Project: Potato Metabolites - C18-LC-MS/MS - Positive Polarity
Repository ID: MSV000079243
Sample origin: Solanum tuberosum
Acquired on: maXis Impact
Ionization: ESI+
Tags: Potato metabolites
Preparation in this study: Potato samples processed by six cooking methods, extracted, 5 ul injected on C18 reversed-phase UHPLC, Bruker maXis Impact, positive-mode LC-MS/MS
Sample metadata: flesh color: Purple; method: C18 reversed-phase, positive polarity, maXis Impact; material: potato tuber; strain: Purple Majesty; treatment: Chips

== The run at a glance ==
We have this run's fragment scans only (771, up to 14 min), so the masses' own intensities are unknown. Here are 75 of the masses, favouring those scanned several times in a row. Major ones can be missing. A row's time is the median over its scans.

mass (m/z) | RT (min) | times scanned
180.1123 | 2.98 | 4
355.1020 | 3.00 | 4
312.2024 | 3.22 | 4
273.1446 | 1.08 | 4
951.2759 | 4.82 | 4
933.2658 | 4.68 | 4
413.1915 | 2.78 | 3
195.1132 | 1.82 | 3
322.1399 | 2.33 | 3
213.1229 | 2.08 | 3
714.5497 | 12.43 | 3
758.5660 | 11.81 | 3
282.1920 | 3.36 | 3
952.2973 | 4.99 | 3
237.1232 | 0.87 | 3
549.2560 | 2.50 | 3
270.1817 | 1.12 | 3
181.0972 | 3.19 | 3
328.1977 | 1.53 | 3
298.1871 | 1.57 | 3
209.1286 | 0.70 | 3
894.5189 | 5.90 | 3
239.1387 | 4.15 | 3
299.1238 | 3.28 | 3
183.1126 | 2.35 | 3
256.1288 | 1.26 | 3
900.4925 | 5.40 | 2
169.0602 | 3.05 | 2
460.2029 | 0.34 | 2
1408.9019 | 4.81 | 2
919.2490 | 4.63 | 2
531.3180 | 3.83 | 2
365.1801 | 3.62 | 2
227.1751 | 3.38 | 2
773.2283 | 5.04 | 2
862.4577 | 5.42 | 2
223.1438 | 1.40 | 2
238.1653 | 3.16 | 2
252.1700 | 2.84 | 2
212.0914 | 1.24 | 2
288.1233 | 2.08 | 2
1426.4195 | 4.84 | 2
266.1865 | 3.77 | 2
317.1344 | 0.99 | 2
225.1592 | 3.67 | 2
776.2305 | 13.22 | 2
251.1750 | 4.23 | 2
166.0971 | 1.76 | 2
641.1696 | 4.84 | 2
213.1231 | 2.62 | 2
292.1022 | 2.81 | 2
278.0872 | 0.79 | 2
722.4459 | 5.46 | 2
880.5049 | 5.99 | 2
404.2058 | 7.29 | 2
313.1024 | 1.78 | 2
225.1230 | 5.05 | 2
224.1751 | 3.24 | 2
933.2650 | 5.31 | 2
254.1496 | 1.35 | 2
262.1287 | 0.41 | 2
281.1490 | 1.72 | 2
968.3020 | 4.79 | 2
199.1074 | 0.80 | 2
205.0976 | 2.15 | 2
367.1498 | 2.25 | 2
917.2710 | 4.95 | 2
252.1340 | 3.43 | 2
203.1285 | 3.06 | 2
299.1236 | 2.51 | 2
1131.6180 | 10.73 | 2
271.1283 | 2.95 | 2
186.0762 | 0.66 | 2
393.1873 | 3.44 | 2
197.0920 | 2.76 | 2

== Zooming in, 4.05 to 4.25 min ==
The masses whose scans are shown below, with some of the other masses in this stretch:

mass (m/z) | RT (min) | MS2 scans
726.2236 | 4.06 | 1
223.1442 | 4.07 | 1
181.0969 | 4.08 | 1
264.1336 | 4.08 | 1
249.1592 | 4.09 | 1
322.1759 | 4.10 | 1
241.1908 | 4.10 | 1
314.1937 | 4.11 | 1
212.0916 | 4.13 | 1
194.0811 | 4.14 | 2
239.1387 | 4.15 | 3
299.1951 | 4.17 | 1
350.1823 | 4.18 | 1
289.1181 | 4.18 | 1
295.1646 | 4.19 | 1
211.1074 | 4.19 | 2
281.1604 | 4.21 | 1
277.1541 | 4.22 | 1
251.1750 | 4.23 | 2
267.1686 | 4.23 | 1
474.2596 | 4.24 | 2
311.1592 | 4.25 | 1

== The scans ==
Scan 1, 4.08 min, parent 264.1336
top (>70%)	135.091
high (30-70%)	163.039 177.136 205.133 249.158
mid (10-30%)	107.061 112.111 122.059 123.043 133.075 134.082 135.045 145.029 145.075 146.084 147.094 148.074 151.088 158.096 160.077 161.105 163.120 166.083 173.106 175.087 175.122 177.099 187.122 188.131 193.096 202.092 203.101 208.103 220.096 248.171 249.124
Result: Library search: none. No confident formula. Losses from the precursor: C5H7NO3 to 135.091. By mass alone: 158.096 C11H12N+, 145.075 C9H9N2+, 112.111 C7H14N+.

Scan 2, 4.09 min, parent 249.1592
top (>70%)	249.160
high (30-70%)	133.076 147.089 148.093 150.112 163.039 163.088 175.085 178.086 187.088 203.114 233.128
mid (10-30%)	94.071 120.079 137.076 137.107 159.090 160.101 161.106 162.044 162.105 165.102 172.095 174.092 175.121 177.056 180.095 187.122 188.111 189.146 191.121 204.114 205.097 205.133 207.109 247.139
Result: Ion formula probably C14H21N2O2+. This ion alone may not settle the call.

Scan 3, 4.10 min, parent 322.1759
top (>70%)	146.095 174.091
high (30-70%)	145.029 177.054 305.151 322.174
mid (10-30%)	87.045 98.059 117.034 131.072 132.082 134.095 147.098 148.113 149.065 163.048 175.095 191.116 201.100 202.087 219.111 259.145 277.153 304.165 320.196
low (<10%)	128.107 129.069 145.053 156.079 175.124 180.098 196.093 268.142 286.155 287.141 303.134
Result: Ion C16H24N3O4+, likely [M+H]+ of C16H23N3O4; structure open.
Annotated peaks: 322.174 = precursor; 305.151 = C16H21N2O4+ (loss of NH3); 304.165 = C16H22N3O3+ (loss of H2O); 286.155 = C16H20N3O2+ (loss of 2 H2O); 277.153 = C15H21N2O3+ (loss of CH3NO); 268.142 = C16H18N3O+ (loss of 3 H2O); 259.145 = C15H19N2O2+ (loss of CH5NO2); 219.111 = C12H15N2O2+ (loss of C4H9NO2); 202.087 = C12H12NO2+ (loss of C4H12N2O2); 191.116 = C11H15N2O+ (loss of C5H9NO3); 180.098 = C5H14N3O4+ (loss of C11H10); 177.054 = C10H9O3+ (loss of C6H15N3O); 175.124 = C11H15N2+ (loss of C5H9NO4); 174.091 = C11H12NO+ (loss of C5H12N2O3); 148.113 = C10H14N+ (loss of C6H10N2O4); 146.095 = C10H12N+ (loss of C6H12N2O4); 145.029 = C9H5O2+ (loss of C7H19N3O2); 131.072 = C9H9N+•; 129.069 = C10H9+ (loss of C6H15N3O4); 128.107 = C7H14NO+ (loss of C9H10N2O3); 117.034 = C8H5O+; 98.059 = C5H8NO+; 87.045 = C4H7O2+

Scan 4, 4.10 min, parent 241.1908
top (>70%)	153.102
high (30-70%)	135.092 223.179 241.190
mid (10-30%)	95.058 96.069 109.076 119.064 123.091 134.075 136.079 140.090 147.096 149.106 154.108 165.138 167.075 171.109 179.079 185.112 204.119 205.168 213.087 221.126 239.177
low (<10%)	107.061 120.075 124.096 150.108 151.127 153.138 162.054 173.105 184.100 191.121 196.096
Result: Ion C13H25N2O2+, likely [M+H]+ of C13H24N2O2; structure open.

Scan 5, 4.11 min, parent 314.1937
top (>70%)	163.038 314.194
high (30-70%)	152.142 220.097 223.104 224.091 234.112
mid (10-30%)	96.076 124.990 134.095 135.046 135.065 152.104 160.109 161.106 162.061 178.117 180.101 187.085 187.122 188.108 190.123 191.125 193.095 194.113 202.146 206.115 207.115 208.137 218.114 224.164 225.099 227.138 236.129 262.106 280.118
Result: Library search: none. No confident formula. Losses from the precursor: C6H10O5 to 152.142.

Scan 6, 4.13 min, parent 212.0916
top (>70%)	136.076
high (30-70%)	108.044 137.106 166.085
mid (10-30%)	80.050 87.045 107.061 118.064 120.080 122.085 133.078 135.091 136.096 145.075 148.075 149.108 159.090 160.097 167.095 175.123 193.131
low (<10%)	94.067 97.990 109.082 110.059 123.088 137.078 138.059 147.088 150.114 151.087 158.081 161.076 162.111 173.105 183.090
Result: Ion C10H14NO4+, likely [M+H]+ of C10H13NO4; structure open.
Annotated peaks: 166.085 = C9H12NO2+ (loss of CH2O2); 158.081 = C7H12NO3+ (loss of C3H2O); 148.075 = C9H10NO+ (loss of CH2O2 + H2O); 136.076 = C8H10NO+ (loss of C2H4O3); 120.080 = C8H10N+ (loss of C2H4O4); 118.064 = C8H8N+ (loss of C2H6O4); 110.059 = C6H8NO+ (loss of C4H6O3); 108.044 = C6H6NO+ (loss of C4H8O3); 87.045 = C4H7O2+ (loss of C6H7NO2); 80.050 = C5H6N+ (loss of C5H8O4)

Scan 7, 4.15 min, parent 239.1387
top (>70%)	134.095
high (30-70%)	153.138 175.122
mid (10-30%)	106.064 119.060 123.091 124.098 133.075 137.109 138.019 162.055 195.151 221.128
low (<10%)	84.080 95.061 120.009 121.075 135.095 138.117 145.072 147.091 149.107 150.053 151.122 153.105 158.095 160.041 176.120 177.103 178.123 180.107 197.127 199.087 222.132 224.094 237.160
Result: Ion C12H19N2O3+, likely [M+H]+ of C12H18N2O3; structure open.
Annotated peaks: 221.128 = C12H17N2O2+ (loss of H2O); 197.127 = C10H17N2O2+ (loss of C2H2O); 178.123 = C11H16NO+ (loss of CH3NO2); 177.103 = C10H13N2O+ (loss of C2H6O2); 175.122 = C11H15N2+ (loss of CH2O2 + H2O); 162.055 = C9H8NO2+; 158.095 = C11H12N+; 153.138 = C9H17N2+ (loss of C3H2O3); 151.122 = C9H15N2+ (loss of C3H4O3); 149.107 = C9H13N2+ (loss of C3H6O3); 147.091 = C9H11N2+ (loss of C3H8O3); 138.019 = C6H4NO3+ (loss of C6H15N); 134.095 = C9H12N+ (loss of C3H7NO3); 133.075 = C8H9N2+ (loss of C4H10O3); 123.091 = C7H11N2+ (loss of C5H8O3); 121.075 = C7H9N2+ (loss of C5H10O3); 119.060 = C7H7N2+ (loss of C5H12O3); 106.064 = C7H8N+ (loss of C5H11NO3); 95.061 = C5H7N2+ (loss of C7H12O3); 84.080 = C5H10N+ (loss of C7H9NO3)

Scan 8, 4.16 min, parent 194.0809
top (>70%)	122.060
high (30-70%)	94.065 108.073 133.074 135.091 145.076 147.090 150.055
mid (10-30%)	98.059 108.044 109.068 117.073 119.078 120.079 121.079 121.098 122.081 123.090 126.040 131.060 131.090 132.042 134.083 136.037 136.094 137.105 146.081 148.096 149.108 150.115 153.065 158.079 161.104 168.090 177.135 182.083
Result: Ion C10H12NO3+, likely [M+H]+ of C10H11NO3; structure open. Some main peaks are unassigned, so the spectrum may be mixed.

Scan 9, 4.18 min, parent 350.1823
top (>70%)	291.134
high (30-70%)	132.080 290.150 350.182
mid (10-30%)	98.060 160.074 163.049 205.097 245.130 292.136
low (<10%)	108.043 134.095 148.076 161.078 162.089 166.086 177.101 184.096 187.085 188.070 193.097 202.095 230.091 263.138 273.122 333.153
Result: Ion C16H24N5O4+, likely [M+H]+ of C16H23N5O4; structure open.
Annotated peaks: 350.182 = precursor; 333.153 = C16H21N4O4+ (loss of NH3); 291.134 = C15H19N2O4+ (loss of CH5N3); 290.150 = C15H20N3O3+ (loss of CH4N2O); 273.122 = C15H17N2O3+ (loss of CH7N3O); 263.138 = C14H19N2O3+ (loss of C2H5N3O); 245.130 = C14H17N2O2+ (loss of C2H7N3O2); 230.091 = C12H12N3O2+ (loss of C4H12N2O2); 205.097 = C11H13N2O2+ (loss of C5H11N3O2); 193.097 = C10H13N2O2+ (loss of C6H11N3O2); 188.070 = C11H10NO2+ (loss of C5H14N4O2); 187.085 = C11H11N2O+ (loss of C5H13N3O3); 184.096 = C9H14NO3+ (loss of C7H10N4O); 177.101 = C10H13N2O+ (loss of C6H11N3O3); 166.086 = C9H12NO2+ (loss of C7H12N4O2); 163.049 = C8H7N2O2+ (loss of C8H17N3O2); 160.074 = C10H10NO+ (loss of C6H14N4O3); 148.076 = C9H10NO+; 134.095 = C9H12N+; 132.080 = C9H10N+; 98.060 = C5H8NO+

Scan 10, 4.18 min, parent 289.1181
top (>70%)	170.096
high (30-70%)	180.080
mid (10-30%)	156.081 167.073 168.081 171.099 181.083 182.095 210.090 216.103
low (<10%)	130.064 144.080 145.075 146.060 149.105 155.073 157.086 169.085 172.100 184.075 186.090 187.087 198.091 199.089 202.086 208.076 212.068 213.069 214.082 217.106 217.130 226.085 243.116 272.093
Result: Ion C15H17N2O4+, likely [M+H]+ of C15H16N2O4; structure open.
Annotated peaks: 226.085 = C14H12NO2+ (loss of CH5NO2); 216.103 = C13H14NO2+ (loss of C2H3NO2); 210.090 = C14H12NO+ (loss of CH5NO3); 208.076 = C14H10NO+; 202.086 = C12H12NO2+ (loss of C3H5NO2); 198.091 = C13H12NO+ (loss of C2H5NO3); 187.087 = C11H11N2O+ (loss of C4H6O3); 186.090 = C12H12NO+ (loss of C3H5NO3); 184.075 = C12H10NO+ (loss of C3H7NO3); 182.095 = C13H12N+ (loss of C2H5NO4); 180.080 = C13H10N+ (loss of C2H7NO4); 170.096 = C12H12N+ (loss of C3H5NO4); 168.081 = C12H10N+ (loss of C3H7NO4); 167.073 = C12H9N+•; 156.081 = C11H10N+ (loss of C4H7NO4); 146.060 = C9H8NO+ (loss of C6H9NO3); 145.075 = C9H9N2+ (loss of C6H8O4); 144.080 = C10H10N+ (loss of C5H7NO4); 130.064 = C9H8N+ (loss of C6H9NO4)
Structure candidates for C15H16N2O4 [M+H]+, most likely first: O=C(O)CCC1NC(C(=O)O)Cc2c1[nH]c1ccccc21, p=0.49; O=C(O)CCC1(C(=O)O)NCCc2c1[nH]c1ccccc21, p=0.09; other, p=0.42

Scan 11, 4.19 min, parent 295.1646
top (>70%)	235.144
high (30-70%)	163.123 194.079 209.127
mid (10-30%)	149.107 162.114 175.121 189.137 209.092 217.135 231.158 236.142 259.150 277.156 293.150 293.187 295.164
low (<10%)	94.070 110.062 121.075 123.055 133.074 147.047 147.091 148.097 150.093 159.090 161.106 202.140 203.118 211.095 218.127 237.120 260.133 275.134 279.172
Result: Ion formula probably C15H23N2O4+.
Annotated peaks: 295.164 = precursor; 277.156 = C15H21N2O3+ (loss of H2O); 235.144 = C13H19N2O2+ (loss of C2H4O2); 217.135 = C13H17N2O+ (loss of C2H6O3); 211.095 = C11H15O4+ (loss of C4H8N2); 209.127 = C11H17N2O2+ (loss of C4H6O2); 209.092 = C10H13N2O3+ (loss of C5H10O); 203.118 = C12H15N2O+ (loss of C3H8O3); 194.079 = C10H12NO3+ (loss of C5H11NO); 189.137 = C12H17N2+ (loss of C3H6O4); 163.123 = C10H15N2+ (loss of C5H8O4); 162.114 = C10H14N2+•; 161.106 = C10H13N2+ (loss of C5H10O4); 159.090 = C10H11N2+ (loss of C5H12O4); 149.107 = C9H13N2+ (loss of C6H10O4); 148.097 = C6H14NO3+ (loss of C9H9NO); 147.091 = C9H11N2+ (loss of C6H12O4); 123.055 = C6H7N2O+ (loss of C9H16O3); 121.075 = C7H9N2+ (loss of C8H14O4)

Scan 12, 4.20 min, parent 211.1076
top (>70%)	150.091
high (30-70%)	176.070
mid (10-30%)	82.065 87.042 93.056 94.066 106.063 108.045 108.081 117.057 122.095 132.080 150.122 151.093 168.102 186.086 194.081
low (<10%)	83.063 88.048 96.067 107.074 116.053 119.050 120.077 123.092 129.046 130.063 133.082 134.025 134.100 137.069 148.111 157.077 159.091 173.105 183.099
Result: Appears at about the same time as scan 8, and together they fit one molecule, C10H11NO3, as [M+H]+ there and [M+NH4]+ here. That would make the ion C10H15N2O3+.
Annotated peaks: 194.081 = C10H12NO3+ (loss of NH3); 176.070 = C10H10NO2+ (loss of H2O + NH3); 168.102 = C9H14NO2+ (loss of HNCO); 150.091 = C9H12NO+ (loss of CH3NO2); 132.080 = C9H10N+ (loss of CH5NO3); 123.092 = C7H11N2+ (loss of C3H4O3); 119.050 = C8H7O+ (loss of C2H8N2O2); 117.057 = C8H7N+•; 108.081 = C7H10N+ (loss of C3H5NO3); 108.045 = C6H6NO+ (loss of C4H9NO2); 94.066 = C6H8N+ (loss of C4H7NO3); 93.056 = C6H7N+•; 82.065 = C5H8N+ (loss of C5H7NO3)

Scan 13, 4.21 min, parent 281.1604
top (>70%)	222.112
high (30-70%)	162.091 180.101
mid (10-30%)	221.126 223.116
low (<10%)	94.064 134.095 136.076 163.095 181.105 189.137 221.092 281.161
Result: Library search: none. Ranked ion formulas (unconfirmed): C13H21N4O3+, score 0.87. Top candidate: [M+H]+ of C13H20N4O3. Assuming C13H21N4O3+: assigned product ions: 222.112 C12H16NO3+, 221.126 C12H17N2O2+, 221.092 C11H13N2O3+, 180.101 C10H14NO2+, 162.091 C10H12NO+, 136.076 C8H10NO+, 94.064 C6H8N+.

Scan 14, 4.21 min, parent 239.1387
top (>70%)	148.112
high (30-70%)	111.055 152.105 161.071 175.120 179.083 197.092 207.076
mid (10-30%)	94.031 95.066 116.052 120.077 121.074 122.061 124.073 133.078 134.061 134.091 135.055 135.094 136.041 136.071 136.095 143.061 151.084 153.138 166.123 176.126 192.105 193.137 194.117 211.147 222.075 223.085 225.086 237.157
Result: Ion formula probably C12H19N2O3+.

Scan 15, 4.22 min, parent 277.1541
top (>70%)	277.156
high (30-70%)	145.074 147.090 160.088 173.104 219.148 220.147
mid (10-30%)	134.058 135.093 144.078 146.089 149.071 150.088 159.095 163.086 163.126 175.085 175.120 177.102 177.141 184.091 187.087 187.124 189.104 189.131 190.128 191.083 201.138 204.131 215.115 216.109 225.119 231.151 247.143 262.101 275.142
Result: Ion formula probably C15H21N2O3+.

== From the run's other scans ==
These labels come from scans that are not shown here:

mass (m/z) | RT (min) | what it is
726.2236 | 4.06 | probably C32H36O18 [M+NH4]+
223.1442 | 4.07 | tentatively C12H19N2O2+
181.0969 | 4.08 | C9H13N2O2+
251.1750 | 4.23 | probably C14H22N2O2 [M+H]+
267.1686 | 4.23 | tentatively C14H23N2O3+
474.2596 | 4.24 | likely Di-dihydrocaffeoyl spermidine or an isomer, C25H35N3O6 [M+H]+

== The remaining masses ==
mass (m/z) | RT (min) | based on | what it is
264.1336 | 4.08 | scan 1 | not assigned
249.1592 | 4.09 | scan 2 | tentatively C14H21N2O2+
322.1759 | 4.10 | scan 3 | probably C16H23N3O4 [M+H]+
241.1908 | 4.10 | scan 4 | probably C13H24N2O2 [M+H]+
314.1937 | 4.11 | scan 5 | not assigned
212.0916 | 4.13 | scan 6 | probably C10H13NO4 [M+H]+
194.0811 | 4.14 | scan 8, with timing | probably [M+H-NH3]+ of the molecule that gives 211.1074 (C10H14N2O3)
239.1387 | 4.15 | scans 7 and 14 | probably C12H18N2O3 [M+H]+
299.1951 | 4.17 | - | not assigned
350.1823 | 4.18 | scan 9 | probably C16H23N5O4 [M+H]+
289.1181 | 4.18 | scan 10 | probably C15H16N2O4 [M+H]+
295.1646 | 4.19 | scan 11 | tentatively C15H23N2O4+
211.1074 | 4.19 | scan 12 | probably C10H14N2O3 [M+H]+
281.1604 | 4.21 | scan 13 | not assigned
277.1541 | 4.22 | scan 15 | tentatively C15H21N2O3+
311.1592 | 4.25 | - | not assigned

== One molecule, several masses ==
- At 4.19 min, 2 masses probably come from one molecule, C10H14N2O3: 211.1074 [M+H]+ and 194.0811 [M+H-NH3]+.